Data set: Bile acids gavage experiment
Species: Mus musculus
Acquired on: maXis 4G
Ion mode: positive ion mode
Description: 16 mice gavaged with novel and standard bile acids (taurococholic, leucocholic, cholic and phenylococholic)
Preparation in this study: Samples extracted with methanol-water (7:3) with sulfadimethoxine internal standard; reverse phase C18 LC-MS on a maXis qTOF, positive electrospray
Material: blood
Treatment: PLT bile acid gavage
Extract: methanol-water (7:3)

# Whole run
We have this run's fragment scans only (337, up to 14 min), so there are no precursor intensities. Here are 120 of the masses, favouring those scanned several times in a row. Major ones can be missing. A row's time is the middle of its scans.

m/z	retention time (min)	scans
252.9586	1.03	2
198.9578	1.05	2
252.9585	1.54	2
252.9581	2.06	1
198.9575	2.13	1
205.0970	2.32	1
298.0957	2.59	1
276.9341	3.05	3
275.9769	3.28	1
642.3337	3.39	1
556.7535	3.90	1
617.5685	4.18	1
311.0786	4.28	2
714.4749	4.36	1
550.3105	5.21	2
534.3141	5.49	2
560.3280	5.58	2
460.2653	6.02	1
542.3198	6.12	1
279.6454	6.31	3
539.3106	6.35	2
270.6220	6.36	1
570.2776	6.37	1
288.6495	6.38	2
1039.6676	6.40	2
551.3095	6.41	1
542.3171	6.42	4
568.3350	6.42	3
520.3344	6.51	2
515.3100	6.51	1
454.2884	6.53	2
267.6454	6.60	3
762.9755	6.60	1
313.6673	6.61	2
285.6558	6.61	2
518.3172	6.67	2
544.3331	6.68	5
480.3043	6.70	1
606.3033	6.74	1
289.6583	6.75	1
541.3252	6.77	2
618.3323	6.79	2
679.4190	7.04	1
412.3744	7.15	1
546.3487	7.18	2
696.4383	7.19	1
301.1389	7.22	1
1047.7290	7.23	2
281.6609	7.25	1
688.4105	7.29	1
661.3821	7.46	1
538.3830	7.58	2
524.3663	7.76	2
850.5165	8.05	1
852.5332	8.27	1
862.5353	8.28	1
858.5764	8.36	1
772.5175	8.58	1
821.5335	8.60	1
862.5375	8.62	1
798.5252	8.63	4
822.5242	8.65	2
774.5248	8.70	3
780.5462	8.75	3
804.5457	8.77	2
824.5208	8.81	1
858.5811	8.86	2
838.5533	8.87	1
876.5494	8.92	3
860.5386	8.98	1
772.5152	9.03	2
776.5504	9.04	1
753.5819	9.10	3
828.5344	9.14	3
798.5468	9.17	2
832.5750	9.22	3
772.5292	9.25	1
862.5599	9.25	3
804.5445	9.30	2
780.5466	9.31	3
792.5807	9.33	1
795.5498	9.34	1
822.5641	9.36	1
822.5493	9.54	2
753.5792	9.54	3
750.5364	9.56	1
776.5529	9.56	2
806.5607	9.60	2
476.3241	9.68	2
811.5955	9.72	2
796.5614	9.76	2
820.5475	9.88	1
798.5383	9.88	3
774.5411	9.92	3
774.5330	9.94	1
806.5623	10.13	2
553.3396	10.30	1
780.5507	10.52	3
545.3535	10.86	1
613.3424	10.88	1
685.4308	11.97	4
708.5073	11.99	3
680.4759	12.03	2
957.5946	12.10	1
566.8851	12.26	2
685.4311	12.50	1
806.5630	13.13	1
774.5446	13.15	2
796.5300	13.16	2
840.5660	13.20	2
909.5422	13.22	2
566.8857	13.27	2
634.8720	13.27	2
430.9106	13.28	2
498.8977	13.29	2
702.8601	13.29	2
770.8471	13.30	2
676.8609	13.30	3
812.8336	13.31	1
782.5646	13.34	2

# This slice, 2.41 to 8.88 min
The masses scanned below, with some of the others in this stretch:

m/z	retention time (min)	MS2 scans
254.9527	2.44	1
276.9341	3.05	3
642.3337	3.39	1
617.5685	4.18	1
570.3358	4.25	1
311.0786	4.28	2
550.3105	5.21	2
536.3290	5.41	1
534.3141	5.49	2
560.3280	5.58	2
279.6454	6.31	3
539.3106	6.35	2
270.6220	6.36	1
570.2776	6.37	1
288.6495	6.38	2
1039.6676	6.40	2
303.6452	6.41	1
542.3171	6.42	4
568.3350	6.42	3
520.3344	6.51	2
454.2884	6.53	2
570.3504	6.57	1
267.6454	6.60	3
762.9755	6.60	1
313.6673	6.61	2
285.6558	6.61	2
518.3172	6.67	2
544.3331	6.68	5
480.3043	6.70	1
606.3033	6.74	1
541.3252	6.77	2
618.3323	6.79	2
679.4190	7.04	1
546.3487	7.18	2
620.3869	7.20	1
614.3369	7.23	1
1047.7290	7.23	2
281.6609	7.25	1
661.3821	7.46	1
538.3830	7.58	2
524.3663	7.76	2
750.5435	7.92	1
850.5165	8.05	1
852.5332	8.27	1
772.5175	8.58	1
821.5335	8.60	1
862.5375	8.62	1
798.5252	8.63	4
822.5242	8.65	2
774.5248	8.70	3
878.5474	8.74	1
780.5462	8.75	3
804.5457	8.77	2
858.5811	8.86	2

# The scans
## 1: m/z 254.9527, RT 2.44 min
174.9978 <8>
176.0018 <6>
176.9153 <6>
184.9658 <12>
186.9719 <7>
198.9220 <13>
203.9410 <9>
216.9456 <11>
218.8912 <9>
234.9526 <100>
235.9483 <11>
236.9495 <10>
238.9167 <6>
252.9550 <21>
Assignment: Likely inorganic or metal-containing ion.

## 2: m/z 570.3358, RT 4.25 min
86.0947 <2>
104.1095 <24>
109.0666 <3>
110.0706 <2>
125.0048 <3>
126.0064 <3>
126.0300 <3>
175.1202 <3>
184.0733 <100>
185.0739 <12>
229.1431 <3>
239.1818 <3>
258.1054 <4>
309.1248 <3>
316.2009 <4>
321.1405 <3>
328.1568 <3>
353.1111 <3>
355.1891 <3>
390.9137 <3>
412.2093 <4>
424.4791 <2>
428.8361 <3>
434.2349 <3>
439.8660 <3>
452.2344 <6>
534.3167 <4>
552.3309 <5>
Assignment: Peaks explained: 552.3309 C26H51NO9P+, 412.2093 C17H35NO8P+. A weak lead: LPC 18:1;O3, C26H52NO10P, [M+H]+.

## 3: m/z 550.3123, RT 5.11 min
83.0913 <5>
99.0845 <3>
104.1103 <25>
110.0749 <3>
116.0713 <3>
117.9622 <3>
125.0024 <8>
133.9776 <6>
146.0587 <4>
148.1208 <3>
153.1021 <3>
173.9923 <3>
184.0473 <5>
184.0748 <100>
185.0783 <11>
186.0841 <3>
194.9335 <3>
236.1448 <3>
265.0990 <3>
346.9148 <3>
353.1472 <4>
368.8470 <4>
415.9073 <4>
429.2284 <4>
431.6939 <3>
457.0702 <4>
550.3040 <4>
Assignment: Composition C26H49NO9P+; not identified further. Class: Glycerophospholipids. This scan alone may not settle the call.

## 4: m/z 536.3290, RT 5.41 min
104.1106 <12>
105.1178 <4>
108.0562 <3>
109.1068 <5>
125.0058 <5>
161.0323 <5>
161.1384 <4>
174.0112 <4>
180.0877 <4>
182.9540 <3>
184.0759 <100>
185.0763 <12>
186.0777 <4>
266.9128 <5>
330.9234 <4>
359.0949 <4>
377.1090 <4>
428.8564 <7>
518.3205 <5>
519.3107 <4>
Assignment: Ion C26H51NO8P+, likely [M+H]+ of C26H50NO8P; structure open. Class: Glycerophospholipids. This scan alone may not settle the call.

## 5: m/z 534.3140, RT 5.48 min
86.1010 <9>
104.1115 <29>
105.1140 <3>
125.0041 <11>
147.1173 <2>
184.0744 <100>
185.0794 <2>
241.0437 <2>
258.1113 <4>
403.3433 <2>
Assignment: Likely the lipid PC 18:2 (C26H48NO8P, [M+H]+). This scan alone may not settle the call.

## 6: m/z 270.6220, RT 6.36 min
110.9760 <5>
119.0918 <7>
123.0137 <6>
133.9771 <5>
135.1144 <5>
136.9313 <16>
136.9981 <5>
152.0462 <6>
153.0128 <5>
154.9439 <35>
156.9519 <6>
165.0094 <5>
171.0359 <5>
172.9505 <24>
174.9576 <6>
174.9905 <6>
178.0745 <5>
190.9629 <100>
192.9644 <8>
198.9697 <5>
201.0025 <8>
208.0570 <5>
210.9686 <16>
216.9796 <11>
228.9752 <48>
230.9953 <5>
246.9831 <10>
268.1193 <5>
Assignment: Likely inorganic or metal-containing ion.

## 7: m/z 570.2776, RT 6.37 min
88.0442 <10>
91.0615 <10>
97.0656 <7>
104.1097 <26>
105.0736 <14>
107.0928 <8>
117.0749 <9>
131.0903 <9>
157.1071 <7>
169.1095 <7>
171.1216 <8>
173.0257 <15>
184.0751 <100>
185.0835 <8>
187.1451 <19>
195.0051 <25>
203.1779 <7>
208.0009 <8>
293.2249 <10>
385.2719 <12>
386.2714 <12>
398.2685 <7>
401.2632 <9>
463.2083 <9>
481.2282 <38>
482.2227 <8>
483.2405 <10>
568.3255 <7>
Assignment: A weak lead: LPS 22:6, C28H44NO9P, [M+H]+.

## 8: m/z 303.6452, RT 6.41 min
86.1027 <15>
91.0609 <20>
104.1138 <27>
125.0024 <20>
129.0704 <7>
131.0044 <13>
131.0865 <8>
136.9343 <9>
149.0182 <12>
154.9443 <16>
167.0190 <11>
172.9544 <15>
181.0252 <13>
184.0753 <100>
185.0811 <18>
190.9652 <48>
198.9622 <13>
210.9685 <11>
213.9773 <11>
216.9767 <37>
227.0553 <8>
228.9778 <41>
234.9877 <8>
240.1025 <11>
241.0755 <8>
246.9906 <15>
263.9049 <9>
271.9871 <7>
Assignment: No formula scored well. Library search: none.

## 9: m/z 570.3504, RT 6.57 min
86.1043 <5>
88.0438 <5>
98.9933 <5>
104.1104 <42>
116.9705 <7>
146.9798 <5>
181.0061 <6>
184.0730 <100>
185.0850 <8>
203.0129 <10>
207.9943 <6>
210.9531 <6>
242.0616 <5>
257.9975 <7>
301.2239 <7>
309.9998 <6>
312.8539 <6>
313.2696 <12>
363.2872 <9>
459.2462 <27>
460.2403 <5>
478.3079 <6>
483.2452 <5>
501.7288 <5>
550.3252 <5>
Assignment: Tentative composition C30H53NO7P+. Class: Glycerophospholipids.

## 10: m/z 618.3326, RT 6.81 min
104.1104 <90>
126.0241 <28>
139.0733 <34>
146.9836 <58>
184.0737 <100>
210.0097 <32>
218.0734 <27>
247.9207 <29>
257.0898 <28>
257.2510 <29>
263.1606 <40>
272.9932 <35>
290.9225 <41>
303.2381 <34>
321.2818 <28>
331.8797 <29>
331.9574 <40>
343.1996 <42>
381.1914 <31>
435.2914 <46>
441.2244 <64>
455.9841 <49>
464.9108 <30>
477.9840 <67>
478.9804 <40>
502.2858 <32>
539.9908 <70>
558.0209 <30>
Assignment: Tentative composition C28H54NNaO10P+. This scan alone may not settle the call.

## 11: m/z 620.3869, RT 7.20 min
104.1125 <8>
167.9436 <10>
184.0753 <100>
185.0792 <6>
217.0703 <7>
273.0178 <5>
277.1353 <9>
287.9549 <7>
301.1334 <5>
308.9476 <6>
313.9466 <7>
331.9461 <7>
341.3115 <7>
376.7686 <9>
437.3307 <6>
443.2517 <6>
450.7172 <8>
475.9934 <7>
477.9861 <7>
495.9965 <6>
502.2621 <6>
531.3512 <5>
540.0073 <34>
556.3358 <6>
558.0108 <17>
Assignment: Tentative composition C31H59NO9P+.

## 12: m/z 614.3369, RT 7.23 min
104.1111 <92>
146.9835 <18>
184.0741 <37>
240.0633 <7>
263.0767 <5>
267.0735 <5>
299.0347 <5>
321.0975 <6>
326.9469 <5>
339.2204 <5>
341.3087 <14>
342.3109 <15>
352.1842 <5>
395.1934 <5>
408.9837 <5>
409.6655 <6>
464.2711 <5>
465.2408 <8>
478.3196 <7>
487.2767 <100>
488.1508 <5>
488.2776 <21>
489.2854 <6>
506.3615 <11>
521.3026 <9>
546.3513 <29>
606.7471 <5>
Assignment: Tentative composition C29H54NNaO9P+. Another ion of the same compound would help confirm this.

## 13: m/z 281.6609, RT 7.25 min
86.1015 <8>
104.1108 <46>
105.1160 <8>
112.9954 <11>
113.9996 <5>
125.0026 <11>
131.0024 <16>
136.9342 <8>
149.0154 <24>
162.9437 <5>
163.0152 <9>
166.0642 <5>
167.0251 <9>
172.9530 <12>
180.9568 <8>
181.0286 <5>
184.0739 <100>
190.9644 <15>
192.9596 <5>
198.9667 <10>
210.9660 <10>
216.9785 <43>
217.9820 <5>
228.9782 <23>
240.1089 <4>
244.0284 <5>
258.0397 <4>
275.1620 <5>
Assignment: Likely inorganic or metal-containing ion. This scan alone may not settle the call.

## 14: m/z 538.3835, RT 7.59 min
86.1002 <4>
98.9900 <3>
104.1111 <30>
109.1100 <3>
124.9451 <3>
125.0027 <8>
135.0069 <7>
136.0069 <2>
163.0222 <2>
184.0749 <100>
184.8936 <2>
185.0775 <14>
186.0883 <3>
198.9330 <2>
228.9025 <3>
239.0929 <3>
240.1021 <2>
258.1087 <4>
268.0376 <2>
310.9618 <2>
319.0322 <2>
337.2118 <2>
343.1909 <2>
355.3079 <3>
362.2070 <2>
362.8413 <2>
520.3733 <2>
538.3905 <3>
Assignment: A weak lead: LPC 19:0, C27H56NO7P, [M+H]+.

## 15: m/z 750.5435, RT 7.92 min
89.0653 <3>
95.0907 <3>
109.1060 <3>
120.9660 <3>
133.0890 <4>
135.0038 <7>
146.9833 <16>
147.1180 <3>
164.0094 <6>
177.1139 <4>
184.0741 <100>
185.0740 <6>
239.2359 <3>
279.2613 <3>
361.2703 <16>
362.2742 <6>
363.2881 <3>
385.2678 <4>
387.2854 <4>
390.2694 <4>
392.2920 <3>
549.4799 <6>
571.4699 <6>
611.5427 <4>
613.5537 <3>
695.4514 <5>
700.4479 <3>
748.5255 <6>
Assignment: Tentative composition C40H81NO7PS+.

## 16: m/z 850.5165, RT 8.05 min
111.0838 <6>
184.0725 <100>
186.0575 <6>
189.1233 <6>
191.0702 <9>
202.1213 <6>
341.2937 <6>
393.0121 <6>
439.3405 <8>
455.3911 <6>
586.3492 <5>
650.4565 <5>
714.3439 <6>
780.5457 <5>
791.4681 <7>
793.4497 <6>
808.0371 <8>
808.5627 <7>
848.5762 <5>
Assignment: Tentative composition C46H77NO11P+.

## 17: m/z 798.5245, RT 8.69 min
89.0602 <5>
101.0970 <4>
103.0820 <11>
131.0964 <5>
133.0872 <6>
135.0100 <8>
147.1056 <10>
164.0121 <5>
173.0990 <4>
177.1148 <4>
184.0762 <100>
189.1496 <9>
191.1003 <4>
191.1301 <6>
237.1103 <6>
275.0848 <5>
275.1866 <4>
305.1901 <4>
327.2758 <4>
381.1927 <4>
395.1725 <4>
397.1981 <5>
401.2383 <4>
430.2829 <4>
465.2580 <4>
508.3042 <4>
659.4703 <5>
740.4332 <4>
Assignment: Tentative composition C43H77NO10P+. Class: Glycerophospholipids.

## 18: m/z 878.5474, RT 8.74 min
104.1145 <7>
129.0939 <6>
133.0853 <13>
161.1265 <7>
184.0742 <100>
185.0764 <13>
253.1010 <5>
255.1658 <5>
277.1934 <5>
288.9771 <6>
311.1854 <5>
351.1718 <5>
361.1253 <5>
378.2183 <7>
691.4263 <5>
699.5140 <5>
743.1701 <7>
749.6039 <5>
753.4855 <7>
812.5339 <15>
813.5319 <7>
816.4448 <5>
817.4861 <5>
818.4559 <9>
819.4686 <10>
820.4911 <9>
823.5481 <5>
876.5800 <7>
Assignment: A weak lead: PC 40:8;O3, C48H80NO11P, [M+H]+.

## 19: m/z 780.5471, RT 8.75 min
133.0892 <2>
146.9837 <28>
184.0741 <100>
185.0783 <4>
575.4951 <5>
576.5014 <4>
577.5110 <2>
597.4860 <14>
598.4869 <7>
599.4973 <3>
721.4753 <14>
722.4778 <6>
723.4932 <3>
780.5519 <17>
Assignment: Mass differences fit C3H9N to 721.4753. Peaks explained: 721.4753 C39H71NaO8P+, 146.9837 C4H4O4P+. Tentative composition C42H80NNaO8P+. Class: Glycerophospholipids.

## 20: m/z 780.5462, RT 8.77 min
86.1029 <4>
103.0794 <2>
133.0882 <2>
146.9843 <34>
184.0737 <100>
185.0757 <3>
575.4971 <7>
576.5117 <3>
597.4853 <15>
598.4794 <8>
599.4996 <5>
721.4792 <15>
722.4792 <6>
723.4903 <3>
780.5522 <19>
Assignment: Mass differences fit C3H9N to 721.4792. Tentative composition C42H80NNaO8P+. Class: Glycerophospholipids.

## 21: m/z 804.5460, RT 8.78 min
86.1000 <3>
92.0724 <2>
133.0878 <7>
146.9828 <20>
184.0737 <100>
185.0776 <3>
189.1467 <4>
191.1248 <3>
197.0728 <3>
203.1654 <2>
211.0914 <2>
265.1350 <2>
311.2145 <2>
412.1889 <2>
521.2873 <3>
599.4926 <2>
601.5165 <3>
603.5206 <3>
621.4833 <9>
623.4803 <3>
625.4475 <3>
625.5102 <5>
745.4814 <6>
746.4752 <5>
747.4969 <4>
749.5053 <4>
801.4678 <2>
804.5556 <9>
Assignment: Likely the lipid PC 38:7 (C46H78NO8P, [M+H]+).

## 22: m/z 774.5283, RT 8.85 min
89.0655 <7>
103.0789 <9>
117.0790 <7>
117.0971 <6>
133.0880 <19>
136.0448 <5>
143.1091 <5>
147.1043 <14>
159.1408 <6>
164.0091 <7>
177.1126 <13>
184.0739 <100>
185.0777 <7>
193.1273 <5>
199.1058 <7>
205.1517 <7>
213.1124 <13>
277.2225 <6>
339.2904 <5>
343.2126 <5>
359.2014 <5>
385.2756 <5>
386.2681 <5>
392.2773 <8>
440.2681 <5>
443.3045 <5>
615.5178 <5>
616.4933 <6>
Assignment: A weak lead: PS 35:2, C41H76NO10P, [M+H]+. This scan alone may not settle the call.

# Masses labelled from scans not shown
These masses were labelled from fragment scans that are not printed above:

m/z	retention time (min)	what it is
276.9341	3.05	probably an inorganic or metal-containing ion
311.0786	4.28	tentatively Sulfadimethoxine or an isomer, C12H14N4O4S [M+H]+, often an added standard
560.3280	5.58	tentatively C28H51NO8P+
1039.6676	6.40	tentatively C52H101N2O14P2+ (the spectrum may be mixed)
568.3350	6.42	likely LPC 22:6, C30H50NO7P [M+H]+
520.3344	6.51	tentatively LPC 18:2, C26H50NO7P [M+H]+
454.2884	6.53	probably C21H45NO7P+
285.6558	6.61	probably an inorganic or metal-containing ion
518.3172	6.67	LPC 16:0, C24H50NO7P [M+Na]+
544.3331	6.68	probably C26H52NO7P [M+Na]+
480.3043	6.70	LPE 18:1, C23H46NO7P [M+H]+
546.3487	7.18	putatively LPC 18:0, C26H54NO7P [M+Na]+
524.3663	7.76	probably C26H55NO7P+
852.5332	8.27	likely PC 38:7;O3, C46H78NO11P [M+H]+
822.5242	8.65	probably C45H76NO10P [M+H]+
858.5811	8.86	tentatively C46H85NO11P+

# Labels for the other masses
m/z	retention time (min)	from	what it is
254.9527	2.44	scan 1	probably an inorganic or metal-containing ion
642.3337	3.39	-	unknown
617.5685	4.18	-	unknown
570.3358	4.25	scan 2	tentatively LPC 18:1;O3, C26H52NO10P [M+H]+
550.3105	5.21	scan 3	probably C26H49NO9P+
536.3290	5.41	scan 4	probably C26H50NO8P [M+H]+
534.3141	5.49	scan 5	likely PC 18:2, C26H48NO8P [M+H]+
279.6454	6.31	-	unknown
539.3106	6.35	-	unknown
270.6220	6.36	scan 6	probably an inorganic or metal-containing ion
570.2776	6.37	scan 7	tentatively LPS 22:6, C28H44NO9P [M+H]+
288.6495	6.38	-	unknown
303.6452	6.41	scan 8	unknown
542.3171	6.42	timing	probably [M+Na]+ of the molecule that gives 520.3344 (tentatively LPC 18:2)
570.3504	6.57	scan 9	tentatively C30H53NO7P+
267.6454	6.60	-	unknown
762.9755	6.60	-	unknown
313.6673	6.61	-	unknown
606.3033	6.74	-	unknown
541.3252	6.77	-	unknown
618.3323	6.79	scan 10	tentatively C28H54NNaO10P+
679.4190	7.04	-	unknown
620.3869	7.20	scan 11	tentatively C31H59NO9P+
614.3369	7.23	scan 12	tentatively C29H54NNaO9P+
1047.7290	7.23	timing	probably [2M+H]+ of the molecule that gives 546.3487 (putatively LPC 18:0)
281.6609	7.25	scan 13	probably an inorganic or metal-containing ion
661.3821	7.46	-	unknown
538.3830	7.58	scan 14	tentatively LPC 19:0, C27H56NO7P [M+H]+
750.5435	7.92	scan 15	tentatively C40H81NO7PS+
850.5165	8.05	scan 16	tentatively C46H77NO11P+
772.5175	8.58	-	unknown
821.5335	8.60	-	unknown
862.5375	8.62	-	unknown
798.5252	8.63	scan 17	tentatively C43H77NO10P+
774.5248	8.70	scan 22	tentatively PS 35:2, C41H76NO10P [M+H]+
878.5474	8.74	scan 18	tentatively PC 40:8;O3, C48H80NO11P [M+H]+
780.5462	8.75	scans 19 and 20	tentatively C42H80NNaO8P+
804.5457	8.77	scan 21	likely PC 38:7, C46H78NO8P [M+H]+

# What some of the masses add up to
- At 6.51 min, 2 masses probably come from one molecule, tentatively LPC 18:2 (C26H50NO7P): 520.3344 [M+H]+ and 542.3171 [M+Na]+.
- At 7.18 min, 2 masses probably come from one molecule, putatively LPC 18:0 (C26H54NO7P): 546.3487 [M+Na]+ and 1047.7290 [2M+H]+.